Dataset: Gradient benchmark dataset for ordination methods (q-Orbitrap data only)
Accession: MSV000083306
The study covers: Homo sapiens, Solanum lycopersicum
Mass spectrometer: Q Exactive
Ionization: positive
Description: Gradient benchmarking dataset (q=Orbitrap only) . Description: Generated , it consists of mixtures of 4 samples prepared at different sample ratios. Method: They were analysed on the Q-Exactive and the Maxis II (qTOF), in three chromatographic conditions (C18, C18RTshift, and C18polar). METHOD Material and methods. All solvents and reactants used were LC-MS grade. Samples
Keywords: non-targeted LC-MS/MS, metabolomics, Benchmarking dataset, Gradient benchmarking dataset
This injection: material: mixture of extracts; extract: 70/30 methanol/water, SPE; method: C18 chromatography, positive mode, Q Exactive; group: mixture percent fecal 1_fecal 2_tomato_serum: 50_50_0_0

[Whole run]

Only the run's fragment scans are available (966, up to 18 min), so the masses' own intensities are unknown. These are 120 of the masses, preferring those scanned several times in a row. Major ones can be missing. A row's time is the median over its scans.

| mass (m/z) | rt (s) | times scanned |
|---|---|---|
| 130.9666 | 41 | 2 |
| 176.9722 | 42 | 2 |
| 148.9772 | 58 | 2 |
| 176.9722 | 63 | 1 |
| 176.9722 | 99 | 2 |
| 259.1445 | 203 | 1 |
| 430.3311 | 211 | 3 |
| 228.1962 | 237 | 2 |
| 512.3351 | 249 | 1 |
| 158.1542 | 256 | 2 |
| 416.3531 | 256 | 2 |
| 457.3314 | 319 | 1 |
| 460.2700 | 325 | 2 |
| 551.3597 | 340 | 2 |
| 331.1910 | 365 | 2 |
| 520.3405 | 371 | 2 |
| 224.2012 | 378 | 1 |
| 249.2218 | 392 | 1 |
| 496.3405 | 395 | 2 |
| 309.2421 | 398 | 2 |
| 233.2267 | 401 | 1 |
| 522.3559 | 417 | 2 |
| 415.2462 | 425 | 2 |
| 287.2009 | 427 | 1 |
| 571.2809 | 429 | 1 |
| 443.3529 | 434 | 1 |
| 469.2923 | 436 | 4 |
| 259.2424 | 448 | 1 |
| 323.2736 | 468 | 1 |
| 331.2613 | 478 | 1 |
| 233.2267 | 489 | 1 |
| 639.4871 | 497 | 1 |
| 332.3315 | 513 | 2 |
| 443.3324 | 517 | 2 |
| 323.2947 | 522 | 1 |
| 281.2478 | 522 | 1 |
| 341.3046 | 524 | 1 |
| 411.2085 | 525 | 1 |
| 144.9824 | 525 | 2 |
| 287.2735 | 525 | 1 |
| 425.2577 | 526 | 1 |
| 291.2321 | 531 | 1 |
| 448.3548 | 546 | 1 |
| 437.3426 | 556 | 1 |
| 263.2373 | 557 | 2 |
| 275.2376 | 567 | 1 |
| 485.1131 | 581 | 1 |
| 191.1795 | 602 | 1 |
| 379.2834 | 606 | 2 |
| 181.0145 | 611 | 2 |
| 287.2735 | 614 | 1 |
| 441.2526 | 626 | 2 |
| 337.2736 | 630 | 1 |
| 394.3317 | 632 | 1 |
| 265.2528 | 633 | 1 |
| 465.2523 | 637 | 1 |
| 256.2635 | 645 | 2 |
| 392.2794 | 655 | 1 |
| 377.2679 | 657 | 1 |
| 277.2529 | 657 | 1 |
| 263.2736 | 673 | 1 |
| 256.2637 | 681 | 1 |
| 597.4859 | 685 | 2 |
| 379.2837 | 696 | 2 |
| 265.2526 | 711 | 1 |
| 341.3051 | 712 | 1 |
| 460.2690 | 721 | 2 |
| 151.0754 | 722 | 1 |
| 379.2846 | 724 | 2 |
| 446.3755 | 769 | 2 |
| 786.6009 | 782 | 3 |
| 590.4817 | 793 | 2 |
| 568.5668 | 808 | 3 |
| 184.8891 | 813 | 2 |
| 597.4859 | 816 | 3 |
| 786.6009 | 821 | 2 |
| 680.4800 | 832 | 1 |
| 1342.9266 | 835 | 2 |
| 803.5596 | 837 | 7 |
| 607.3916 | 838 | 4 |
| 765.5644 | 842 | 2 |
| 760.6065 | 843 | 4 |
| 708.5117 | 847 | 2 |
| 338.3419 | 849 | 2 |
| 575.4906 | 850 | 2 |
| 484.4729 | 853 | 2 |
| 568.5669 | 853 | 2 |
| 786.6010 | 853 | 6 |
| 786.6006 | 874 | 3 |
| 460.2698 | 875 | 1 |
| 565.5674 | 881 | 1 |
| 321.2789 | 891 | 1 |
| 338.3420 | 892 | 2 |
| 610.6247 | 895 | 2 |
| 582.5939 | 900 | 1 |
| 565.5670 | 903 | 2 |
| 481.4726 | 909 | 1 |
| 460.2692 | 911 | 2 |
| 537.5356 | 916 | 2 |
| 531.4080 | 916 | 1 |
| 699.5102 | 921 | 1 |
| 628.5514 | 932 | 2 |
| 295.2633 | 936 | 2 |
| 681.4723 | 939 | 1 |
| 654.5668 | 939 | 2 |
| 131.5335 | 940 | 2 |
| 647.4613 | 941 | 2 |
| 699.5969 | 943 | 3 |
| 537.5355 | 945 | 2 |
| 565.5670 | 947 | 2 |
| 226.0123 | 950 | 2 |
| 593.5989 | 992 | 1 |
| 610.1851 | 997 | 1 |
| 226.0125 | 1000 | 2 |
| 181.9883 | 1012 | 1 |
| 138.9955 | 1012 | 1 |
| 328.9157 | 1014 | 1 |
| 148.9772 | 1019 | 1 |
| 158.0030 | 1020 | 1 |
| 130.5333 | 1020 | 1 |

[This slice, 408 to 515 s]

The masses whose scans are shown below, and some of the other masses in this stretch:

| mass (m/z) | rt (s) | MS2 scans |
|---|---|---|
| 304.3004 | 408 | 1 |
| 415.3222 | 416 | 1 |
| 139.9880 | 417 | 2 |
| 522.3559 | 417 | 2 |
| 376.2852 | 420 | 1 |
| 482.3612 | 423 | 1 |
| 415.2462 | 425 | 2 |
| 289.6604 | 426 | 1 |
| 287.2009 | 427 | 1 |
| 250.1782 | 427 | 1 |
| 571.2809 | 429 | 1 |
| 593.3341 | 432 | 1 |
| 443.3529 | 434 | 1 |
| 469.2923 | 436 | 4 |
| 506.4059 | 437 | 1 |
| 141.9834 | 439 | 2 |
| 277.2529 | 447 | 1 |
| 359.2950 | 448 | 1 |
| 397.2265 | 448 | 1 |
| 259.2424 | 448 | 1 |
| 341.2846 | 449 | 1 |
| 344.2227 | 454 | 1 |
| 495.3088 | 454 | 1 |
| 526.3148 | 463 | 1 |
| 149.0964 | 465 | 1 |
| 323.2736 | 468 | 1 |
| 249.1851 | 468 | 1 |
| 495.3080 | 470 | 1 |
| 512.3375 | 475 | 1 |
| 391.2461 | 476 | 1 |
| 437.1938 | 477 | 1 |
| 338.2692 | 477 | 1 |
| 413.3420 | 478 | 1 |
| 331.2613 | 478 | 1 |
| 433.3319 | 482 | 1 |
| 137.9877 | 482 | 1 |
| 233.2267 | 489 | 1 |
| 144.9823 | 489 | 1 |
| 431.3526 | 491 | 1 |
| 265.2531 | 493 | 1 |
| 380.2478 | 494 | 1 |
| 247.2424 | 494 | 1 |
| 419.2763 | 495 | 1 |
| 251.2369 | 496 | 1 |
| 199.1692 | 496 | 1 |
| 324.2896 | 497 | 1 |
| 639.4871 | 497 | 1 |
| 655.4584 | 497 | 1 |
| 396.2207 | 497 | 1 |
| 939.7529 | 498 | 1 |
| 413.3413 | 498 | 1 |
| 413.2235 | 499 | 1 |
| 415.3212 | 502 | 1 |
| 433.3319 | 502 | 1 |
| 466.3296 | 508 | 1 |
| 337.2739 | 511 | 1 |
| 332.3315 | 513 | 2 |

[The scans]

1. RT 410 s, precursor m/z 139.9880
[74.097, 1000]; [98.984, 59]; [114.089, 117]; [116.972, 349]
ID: Likely inorganic or metal-containing ion. This scan alone may not settle the call. Confidence 0.78.

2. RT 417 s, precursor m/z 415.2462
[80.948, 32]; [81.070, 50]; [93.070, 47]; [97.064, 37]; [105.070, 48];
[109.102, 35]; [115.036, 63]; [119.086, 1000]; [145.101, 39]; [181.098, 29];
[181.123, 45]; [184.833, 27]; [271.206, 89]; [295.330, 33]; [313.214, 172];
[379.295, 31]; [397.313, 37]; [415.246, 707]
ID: Likely formula C23H36O5 ([M+Na]+, ion C23H36NaO5+). This scan alone may not settle the call. Confidence 0.82.
Assigned peaks:
  415.246 = C23H36NaO5+ precursor
  313.214 = C19H30NaO2+
  271.206 = C19H27O+
  181.123 = C11H17O2+
  119.086 = C9H11+
  115.036 = C3H8NaO3+
  105.070 = C8H9+
  93.070 = C7H9+
  81.070 = C6H9+

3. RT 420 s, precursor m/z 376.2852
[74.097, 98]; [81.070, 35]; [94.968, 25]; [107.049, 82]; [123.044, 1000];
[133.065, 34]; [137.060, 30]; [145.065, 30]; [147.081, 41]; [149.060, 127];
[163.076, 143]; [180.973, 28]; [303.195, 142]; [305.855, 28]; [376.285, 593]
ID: The ion is C23H38NO3+. Confidence 0.99.
Assigned peaks:
  376.285 = C23H38NO3+ precursor
  303.195 = C19H27O3+ (loss of C4H11N)
  163.076 = C10H11O2+
  149.060 = C9H9O2+
  147.081 = C10H11O+
  123.044 = C7H7O2+
  107.049 = C7H7O+
  74.097 = C4H12N+

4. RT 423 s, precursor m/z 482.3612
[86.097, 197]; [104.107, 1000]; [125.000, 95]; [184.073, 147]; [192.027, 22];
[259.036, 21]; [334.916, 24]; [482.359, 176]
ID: Probably LPC O-16:0, C24H52NO6P, as [M+H]+. Confidence 0.84.
Assigned peaks:
  482.359 = C24H53NO6P+ precursor
  184.073 = C5H15NO4P+
  125.000 = C2H6O4P+
  104.107 = C5H14NO+
  86.097 = C5H12N+

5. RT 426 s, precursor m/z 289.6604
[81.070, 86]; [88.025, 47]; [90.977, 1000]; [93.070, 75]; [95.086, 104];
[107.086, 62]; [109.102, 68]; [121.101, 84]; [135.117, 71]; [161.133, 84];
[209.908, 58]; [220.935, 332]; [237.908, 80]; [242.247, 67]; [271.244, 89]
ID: Low-mass fragments fit 81.070 C6H9+.

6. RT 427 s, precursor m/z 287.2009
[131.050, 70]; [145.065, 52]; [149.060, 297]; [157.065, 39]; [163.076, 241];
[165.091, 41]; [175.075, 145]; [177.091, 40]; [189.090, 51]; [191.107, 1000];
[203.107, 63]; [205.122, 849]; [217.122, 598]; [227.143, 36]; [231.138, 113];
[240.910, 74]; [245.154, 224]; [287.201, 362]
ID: The ion is C19H27O2+. Confidence 0.99.
Assigned peaks:
  287.201 = C19H27O2+ precursor
  245.154 = C16H21O2+ (loss of C3H6)
  231.138 = C15H19O2+ (loss of C4H8)
  217.122 = C14H17O2+ (loss of C5H10)
  205.122 = C13H17O2+ (loss of C6H10)
  203.107 = C13H15O2+ (loss of C6H12)
  191.107 = C12H15O2+ (loss of C7H12)
  189.090 = C12H13O2+ (loss of C7H14)
  175.075 = C11H11O2+
  165.091 = C10H13O2+
  163.076 = C10H11O2+
  149.060 = C9H9O2+
  145.065 = C10H9O+
  131.050 = C9H7O+

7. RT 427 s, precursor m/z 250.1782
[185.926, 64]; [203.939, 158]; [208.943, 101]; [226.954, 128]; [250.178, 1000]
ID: Likely inorganic or metal-containing ion. Confidence 0.80.

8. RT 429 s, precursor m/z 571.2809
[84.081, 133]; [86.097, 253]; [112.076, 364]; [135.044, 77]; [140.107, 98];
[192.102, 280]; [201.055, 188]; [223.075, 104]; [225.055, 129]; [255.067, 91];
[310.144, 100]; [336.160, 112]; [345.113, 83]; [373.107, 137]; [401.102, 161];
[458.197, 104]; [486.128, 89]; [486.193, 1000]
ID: Likely formula C34H38N2O6 ([M+H]+, ion C34H39N2O6+). Confidence 0.97. Class: Benzodioxoles.
Assigned peaks:
  486.193 = C29H28NO6+ (loss of C5H11N)
  458.197 = C28H28NO5+
  401.102 = C24H17O6+
  373.107 = C23H17O5+
  345.113 = C22H17O4+
  336.160 = C21H22NO3+
  310.144 = C19H20NO3+
  225.055 = C14H9O3+
  223.075 = C15H11O2+
  201.055 = C12H9O3+
  192.102 = C11H14NO2+
  140.107 = C8H14NO+
  135.044 = C8H7O2+
  112.076 = C6H10NO+
  86.097 = C5H12N+
  84.081 = C5H10N+
Chance of each structure for C34H38N2O6 [M+H]+:
  0.14 O=C(C1C=CC(c2ccc3c(c2)OCO3)C(C=Cc2ccc3c(c2)OCO3)C1C(=O)N1CCCCC1)N1CCCCC1
  0.05 O=C(C1C=CC(c2ccc3c(c2)OCO3)C(C(=O)N2CCCCC2)C1C=Cc1ccc2c(c1)OCO2)N1CCCCC1
  0.03 O=C(C=CC1C(C(=O)N2CCCCC2)C(C=Cc2ccc3c(c2)OCO3)C1c1ccc2c(c1)OCO2)N1CCCCC1
  0.03 O=C(C=CC1C(C(=O)N2CCCCC2)C=CC(c2ccc3c(c2)OCO3)C1c1ccc2c(c1)OCO2)N1CCCCC1
  0.75 something else

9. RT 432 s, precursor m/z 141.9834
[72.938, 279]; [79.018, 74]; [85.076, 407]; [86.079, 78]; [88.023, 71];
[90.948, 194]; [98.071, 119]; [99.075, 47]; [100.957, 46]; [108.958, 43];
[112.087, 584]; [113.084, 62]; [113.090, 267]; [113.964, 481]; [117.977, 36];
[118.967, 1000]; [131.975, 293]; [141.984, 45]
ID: Likely inorganic or metal-containing ion. Confidence 0.80.

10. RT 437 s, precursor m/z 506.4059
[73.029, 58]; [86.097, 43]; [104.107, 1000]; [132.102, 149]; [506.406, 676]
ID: Candidate ion formulas, none certain: C27H56NO7+, score 0.90. Low-mass fragments fit 132.102 C6H14NO2+, 104.107 C5H14NO+, 73.029 C3H5O2+. Possible markers: 104.107 (choline).

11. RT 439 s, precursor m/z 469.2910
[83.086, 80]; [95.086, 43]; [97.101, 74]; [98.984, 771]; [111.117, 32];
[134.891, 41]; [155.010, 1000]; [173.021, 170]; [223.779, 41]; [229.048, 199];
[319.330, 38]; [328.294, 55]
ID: Lipid LPG O-16:1 (C22H45O8P, [M+H]+); chains and positions are not fixed. Confidence 0.91.
Assigned peaks:
  173.021 = C3H10O6P+
  155.010 = C3H8O5P+
  98.984 = H4O4P+
  97.101 = C7H13+
  95.086 = C7H11+
  83.086 = C6H11+

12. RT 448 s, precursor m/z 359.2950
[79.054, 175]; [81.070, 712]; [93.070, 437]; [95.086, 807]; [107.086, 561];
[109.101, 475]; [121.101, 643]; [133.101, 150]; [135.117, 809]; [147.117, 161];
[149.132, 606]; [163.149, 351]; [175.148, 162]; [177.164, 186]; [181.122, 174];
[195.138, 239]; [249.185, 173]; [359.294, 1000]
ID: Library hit: Lithocholic acid; C24H40O3; [M+H-H2O]+; CC(CCC(=O)O)C1CCC2C3CCC4CC(O)CCC4(C)C3CCC12C.
Assigned peaks:
  359.294 = C24H39O2+ precursor
  249.185 = C16H25O2+
  195.138 = C12H19O2+
  181.122 = C11H17O2+
  177.164 = C13H21+
  175.148 = C13H19+
  163.149 = C12H19+
  149.132 = C11H17+
  147.117 = C11H15+
  135.117 = C10H15+
  133.101 = C10H13+
  121.101 = C9H13+
  109.101 = C8H13+
  107.086 = C8H11+
  95.086 = C7H11+
  93.070 = C7H9+
  81.070 = C6H9+
  79.054 = C6H7+

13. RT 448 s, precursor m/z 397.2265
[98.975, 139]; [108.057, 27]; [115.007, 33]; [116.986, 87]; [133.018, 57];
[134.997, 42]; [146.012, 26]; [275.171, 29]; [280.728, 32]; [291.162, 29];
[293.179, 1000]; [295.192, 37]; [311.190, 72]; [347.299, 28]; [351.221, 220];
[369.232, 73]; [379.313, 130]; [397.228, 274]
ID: Candidate ion formulas, none certain: C19H33N4O3S+, score 0.22. Neutral losses: CH2O2 to 351.221.

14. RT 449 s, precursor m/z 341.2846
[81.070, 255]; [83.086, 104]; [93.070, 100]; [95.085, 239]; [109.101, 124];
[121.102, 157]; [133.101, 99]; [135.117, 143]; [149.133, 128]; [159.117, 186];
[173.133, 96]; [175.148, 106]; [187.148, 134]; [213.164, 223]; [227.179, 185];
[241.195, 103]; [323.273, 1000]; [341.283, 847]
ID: Elutes with scan 12, and together they fit one molecule, C24H40O3, as [M+H-H2O]+ there and [M+H-2H2O]+ here. The ion is then C24H37O+.
Assigned peaks:
  341.283 = C24H37O+ precursor
  323.273 = C24H35+ (loss of H2O)
  241.195 = C18H25+
  227.179 = C17H23+
  213.164 = C16H21+
  187.148 = C14H19+
  175.148 = C13H19+
  173.133 = C13H17+
  159.117 = C12H15+
  149.133 = C11H17+
  135.117 = C10H15+
  133.101 = C10H13+
  121.102 = C9H13+
  109.101 = C8H13+
  95.085 = C7H11+
  93.070 = C7H9+
  83.086 = C6H11+
  81.070 = C6H9+

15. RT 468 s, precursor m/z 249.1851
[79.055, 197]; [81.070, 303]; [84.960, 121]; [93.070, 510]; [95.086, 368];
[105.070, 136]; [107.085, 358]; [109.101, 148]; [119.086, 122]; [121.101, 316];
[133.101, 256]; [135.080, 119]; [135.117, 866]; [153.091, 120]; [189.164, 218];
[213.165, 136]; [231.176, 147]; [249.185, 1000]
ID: The ion is C16H25O2+. Confidence 1.00.
Assigned peaks:
  249.185 = C16H25O2+ precursor
  213.165 = C16H21+ (loss of 2 H2O)
  189.164 = C14H21+ (loss of C2H4O2)
  153.091 = C9H13O2+ (loss of C7H12)
  135.117 = C10H15+
  135.080 = C9H11O+
  133.101 = C10H13+
  121.101 = C9H13+
  119.086 = C9H11+
  109.101 = C8H13+
  107.085 = C8H11+
  105.070 = C8H9+
  95.086 = C7H11+
  93.070 = C7H9+
  81.070 = C6H9+
  79.055 = C6H7+

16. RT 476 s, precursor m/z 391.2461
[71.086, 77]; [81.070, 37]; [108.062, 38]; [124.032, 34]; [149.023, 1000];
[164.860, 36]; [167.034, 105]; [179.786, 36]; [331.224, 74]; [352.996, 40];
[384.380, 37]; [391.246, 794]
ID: Tentative composition C21H36NaO5+. Confidence 0.72.
Assigned peaks:
  391.246 = C21H36NaO5+ precursor
  331.224 = C19H32NaO3+ (loss of C2H4O2)
  167.034 = C8H7O4+
  149.023 = C8H5O3+
  71.086 = C5H11+

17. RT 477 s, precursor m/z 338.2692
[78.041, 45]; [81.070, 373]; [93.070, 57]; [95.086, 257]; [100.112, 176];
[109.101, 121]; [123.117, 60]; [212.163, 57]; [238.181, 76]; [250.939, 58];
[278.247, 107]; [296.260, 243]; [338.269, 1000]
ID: The ion is C20H36NO3+. Confidence 0.99.
Assigned peaks:
  338.269 = C20H36NO3+ precursor
  296.260 = C18H34NO2+ (loss of C2H2O)
  278.247 = C18H32NO+ (loss of C2H4O2)
  123.117 = C9H15+
  109.101 = C8H13+
  100.112 = C6H14N+
  95.086 = C7H11+
  93.070 = C7H9+
  81.070 = C6H9+

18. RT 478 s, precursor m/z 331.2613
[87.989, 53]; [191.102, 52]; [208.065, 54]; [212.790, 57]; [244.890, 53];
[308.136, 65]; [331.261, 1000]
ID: Tentative composition C20H36NaO2+. Another ion of the same compound would help confirm this.

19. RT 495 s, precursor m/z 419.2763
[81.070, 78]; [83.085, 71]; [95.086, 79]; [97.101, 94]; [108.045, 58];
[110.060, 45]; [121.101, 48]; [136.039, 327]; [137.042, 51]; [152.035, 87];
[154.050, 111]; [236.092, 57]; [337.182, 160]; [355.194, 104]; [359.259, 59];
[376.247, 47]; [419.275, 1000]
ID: Tentative composition C23H40NaO5+. Another ion of the same compound would help confirm this.

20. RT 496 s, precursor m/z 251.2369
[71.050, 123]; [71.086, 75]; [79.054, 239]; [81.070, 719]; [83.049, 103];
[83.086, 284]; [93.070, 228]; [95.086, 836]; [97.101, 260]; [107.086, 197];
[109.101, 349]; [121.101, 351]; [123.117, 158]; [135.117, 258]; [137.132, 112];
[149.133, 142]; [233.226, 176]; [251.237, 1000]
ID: The ion is C17H31O+. Confidence 1.00.
Assigned peaks:
  251.237 = C17H31O+ precursor
  233.226 = C17H29+ (loss of H2O)
  149.133 = C11H17+
  137.132 = C10H17+
  135.117 = C10H15+
  123.117 = C9H15+
  121.101 = C9H13+
  109.101 = C8H13+
  107.086 = C8H11+
  97.101 = C7H13+
  95.086 = C7H11+
  93.070 = C7H9+
  83.086 = C6H11+
  83.049 = C5H7O+
  81.070 = C6H9+
  79.054 = C6H7+
  71.086 = C5H11+
  71.050 = C4H7O+

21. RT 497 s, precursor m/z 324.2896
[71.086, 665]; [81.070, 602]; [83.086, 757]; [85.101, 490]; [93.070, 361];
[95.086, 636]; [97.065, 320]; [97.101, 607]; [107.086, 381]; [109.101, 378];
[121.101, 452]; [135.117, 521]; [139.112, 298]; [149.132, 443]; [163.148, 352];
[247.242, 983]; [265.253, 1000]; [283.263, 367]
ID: Tentative composition C20H38NO2+. Confidence 0.89.
Assigned peaks:
  283.263 = C18H35O2+ (loss of C2H3N)
  265.253 = C18H33O+ (loss of C2H5NO)
  247.242 = C18H31+ (loss of C2H7NO2)
  163.148 = C12H19+
  149.132 = C11H17+
  139.112 = C9H15O+
  135.117 = C10H15+
  121.101 = C9H13+
  109.101 = C8H13+
  107.086 = C8H11+
  97.101 = C7H13+
  97.065 = C6H9O+
  95.086 = C7H11+
  93.070 = C7H9+
  85.101 = C6H13+
  83.086 = C6H11+
  81.070 = C6H9+
  71.086 = C5H11+

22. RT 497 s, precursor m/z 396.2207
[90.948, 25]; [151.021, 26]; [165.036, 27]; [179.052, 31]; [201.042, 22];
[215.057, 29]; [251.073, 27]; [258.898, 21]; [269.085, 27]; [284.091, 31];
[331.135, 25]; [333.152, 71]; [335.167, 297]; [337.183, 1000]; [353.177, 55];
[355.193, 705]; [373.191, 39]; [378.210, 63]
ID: Candidate ion formulas, none certain: C21H34NO4S+, score 0.86. Top candidate: [M+H]+ of C21H33NO4S. If C21H34NO4S+: assigned product ions: 378.210 C21H32NO3S+, 355.193 C19H31O4S+, 353.177 C19H29O4S+, 337.183 C19H29O3S+, 335.167 C19H27O3S+, 333.152 C19H25O3S+.

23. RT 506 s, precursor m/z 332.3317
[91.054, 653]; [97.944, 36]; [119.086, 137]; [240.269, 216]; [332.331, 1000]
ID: Benzyl-dimethyl-tetradecylammonium, CCCCCCCCCCCCCC[N+](C)(C)Cc1ccccc1 or a close isomer (C23H42N, [M]+). Confidence 0.97. Class: Benzene and substituted derivatives.
Assigned peaks:
  332.331 = C23H42N+ precursor
  240.269 = C16H34N+ (loss of C7H8)
  119.086 = C9H11+
  91.054 = C7H7+

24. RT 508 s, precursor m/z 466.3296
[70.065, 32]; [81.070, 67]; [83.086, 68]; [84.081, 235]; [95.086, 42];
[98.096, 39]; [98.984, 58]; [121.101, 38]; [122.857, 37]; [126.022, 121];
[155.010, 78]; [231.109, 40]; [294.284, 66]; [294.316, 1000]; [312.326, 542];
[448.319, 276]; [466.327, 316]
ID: Likely formula C23H48NO6P ([M+H]+, ion C23H49NO6P+). Confidence 0.95.
Assigned peaks:
  466.327 = C23H49NO6P+ precursor
  448.319 = C23H47NO5P+ (loss of H2O)
  312.326 = C20H42NO+
  294.316 = C20H40N+
  155.010 = C3H8O5P+
  98.984 = H4O4P+
  95.086 = C7H11+
  84.081 = C5H10N+
  83.086 = C6H11+
  81.070 = C6H9+
Chance of each structure for C23H48NO6P [M+H]+:
  0.15 CCCCCCCCC=CCCCCCCCCNCCOP(=O)(O)OCC(O)CO (in silico)
  0.85 something else

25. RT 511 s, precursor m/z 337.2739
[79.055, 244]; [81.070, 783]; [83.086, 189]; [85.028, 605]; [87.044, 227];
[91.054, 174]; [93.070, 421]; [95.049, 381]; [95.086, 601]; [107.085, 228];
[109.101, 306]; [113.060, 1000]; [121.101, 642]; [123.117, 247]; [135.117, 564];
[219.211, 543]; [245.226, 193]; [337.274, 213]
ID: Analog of FA 20:2; mass difference +27.9949, +CO. (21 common, 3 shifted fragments) Likely C21H36O3, observed as [M+H]+. The scaffold is a hypothesis.
Assigned peaks:
  337.274 = C21H37O3+ precursor
  135.117 = C10H15+
  123.117 = C9H15+
  121.101 = C9H13+
  113.060 = C6H9O2+
  109.101 = C8H13+
  107.085 = C8H11+
  95.086 = C7H11+
  95.049 = C6H7O+
  93.070 = C7H9+
  91.054 = C7H7+
  83.086 = C6H11+
  81.070 = C6H9+
  79.055 = C6H7+

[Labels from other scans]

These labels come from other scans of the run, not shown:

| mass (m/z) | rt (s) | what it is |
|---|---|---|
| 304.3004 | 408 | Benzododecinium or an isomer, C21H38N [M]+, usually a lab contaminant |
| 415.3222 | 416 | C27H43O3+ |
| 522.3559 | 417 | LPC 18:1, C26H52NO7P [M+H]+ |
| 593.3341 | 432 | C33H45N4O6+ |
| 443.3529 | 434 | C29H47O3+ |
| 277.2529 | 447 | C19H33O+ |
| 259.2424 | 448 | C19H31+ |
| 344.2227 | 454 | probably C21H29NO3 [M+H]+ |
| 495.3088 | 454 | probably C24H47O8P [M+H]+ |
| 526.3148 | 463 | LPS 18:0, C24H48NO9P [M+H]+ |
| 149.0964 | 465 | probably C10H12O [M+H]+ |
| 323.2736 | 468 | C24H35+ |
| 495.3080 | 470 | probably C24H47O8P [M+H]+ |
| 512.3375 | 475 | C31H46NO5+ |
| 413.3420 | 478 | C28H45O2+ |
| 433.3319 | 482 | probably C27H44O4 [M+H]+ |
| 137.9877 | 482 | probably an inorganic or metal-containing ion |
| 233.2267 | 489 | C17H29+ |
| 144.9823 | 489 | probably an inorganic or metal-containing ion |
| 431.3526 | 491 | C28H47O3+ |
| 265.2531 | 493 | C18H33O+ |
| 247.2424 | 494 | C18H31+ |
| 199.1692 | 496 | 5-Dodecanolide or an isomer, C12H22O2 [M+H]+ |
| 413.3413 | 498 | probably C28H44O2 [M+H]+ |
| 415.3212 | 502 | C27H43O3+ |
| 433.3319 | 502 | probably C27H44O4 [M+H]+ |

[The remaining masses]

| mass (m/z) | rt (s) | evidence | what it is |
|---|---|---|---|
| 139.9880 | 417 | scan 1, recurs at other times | probably an inorganic or metal-containing ion (perhaps background, or a peak's tail) |
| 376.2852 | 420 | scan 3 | C23H38NO3+ |
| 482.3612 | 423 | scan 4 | likely LPC O-16:0, C24H52NO6P [M+H]+ |
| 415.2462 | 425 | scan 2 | probably C23H36O5 [M+Na]+ |
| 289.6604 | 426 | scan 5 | not assigned |
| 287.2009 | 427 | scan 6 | C19H27O2+ |
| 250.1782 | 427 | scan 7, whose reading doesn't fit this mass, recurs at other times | not assigned (perhaps background, or a peak's tail) |
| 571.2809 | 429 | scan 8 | probably C34H38N2O6 [M+H]+ |
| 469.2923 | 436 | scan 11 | LPG O-16:1, C22H45O8P [M+H]+ |
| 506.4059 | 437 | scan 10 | not assigned |
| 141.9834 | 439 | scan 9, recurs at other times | probably an inorganic or metal-containing ion (perhaps background, or a peak's tail) |
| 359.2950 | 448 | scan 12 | putatively Lithocholic acid, C24H40O3 [M+H-H2O]+ |
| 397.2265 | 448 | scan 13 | not assigned |
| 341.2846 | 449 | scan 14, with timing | probably [M+H-2H2O]+ of the molecule that gives 359.2950 (putatively Lithocholic acid) |
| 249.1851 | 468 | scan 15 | C16H25O2+ |
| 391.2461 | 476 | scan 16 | tentatively C21H36NaO5+ |
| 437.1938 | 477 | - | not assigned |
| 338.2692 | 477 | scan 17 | C20H36NO3+ |
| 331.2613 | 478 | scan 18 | tentatively C20H36NaO2+ |
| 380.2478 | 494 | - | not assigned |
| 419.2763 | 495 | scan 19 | tentatively C23H40NaO5+ |
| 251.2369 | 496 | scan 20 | C17H31O+ |
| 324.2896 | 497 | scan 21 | tentatively C20H38NO2+ |
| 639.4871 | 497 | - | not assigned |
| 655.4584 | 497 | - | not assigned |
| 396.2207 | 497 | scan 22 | not assigned |
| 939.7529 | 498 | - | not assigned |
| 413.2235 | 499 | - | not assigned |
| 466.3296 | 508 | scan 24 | probably C23H48NO6P [M+H]+ |
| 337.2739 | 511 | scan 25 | probably C21H36O3 [M+H]+ |
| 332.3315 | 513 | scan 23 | Benzyl-dimethyl-tetradecylammonium or an isomer, C23H42N [M]+, usually a lab contaminant |

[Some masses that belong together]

- At 448 s, 2 masses probably come from one molecule, putatively Lithocholic acid (C24H40O3): 359.2950 [M+H-H2O]+ and 341.2846 [M+H-2H2O]+.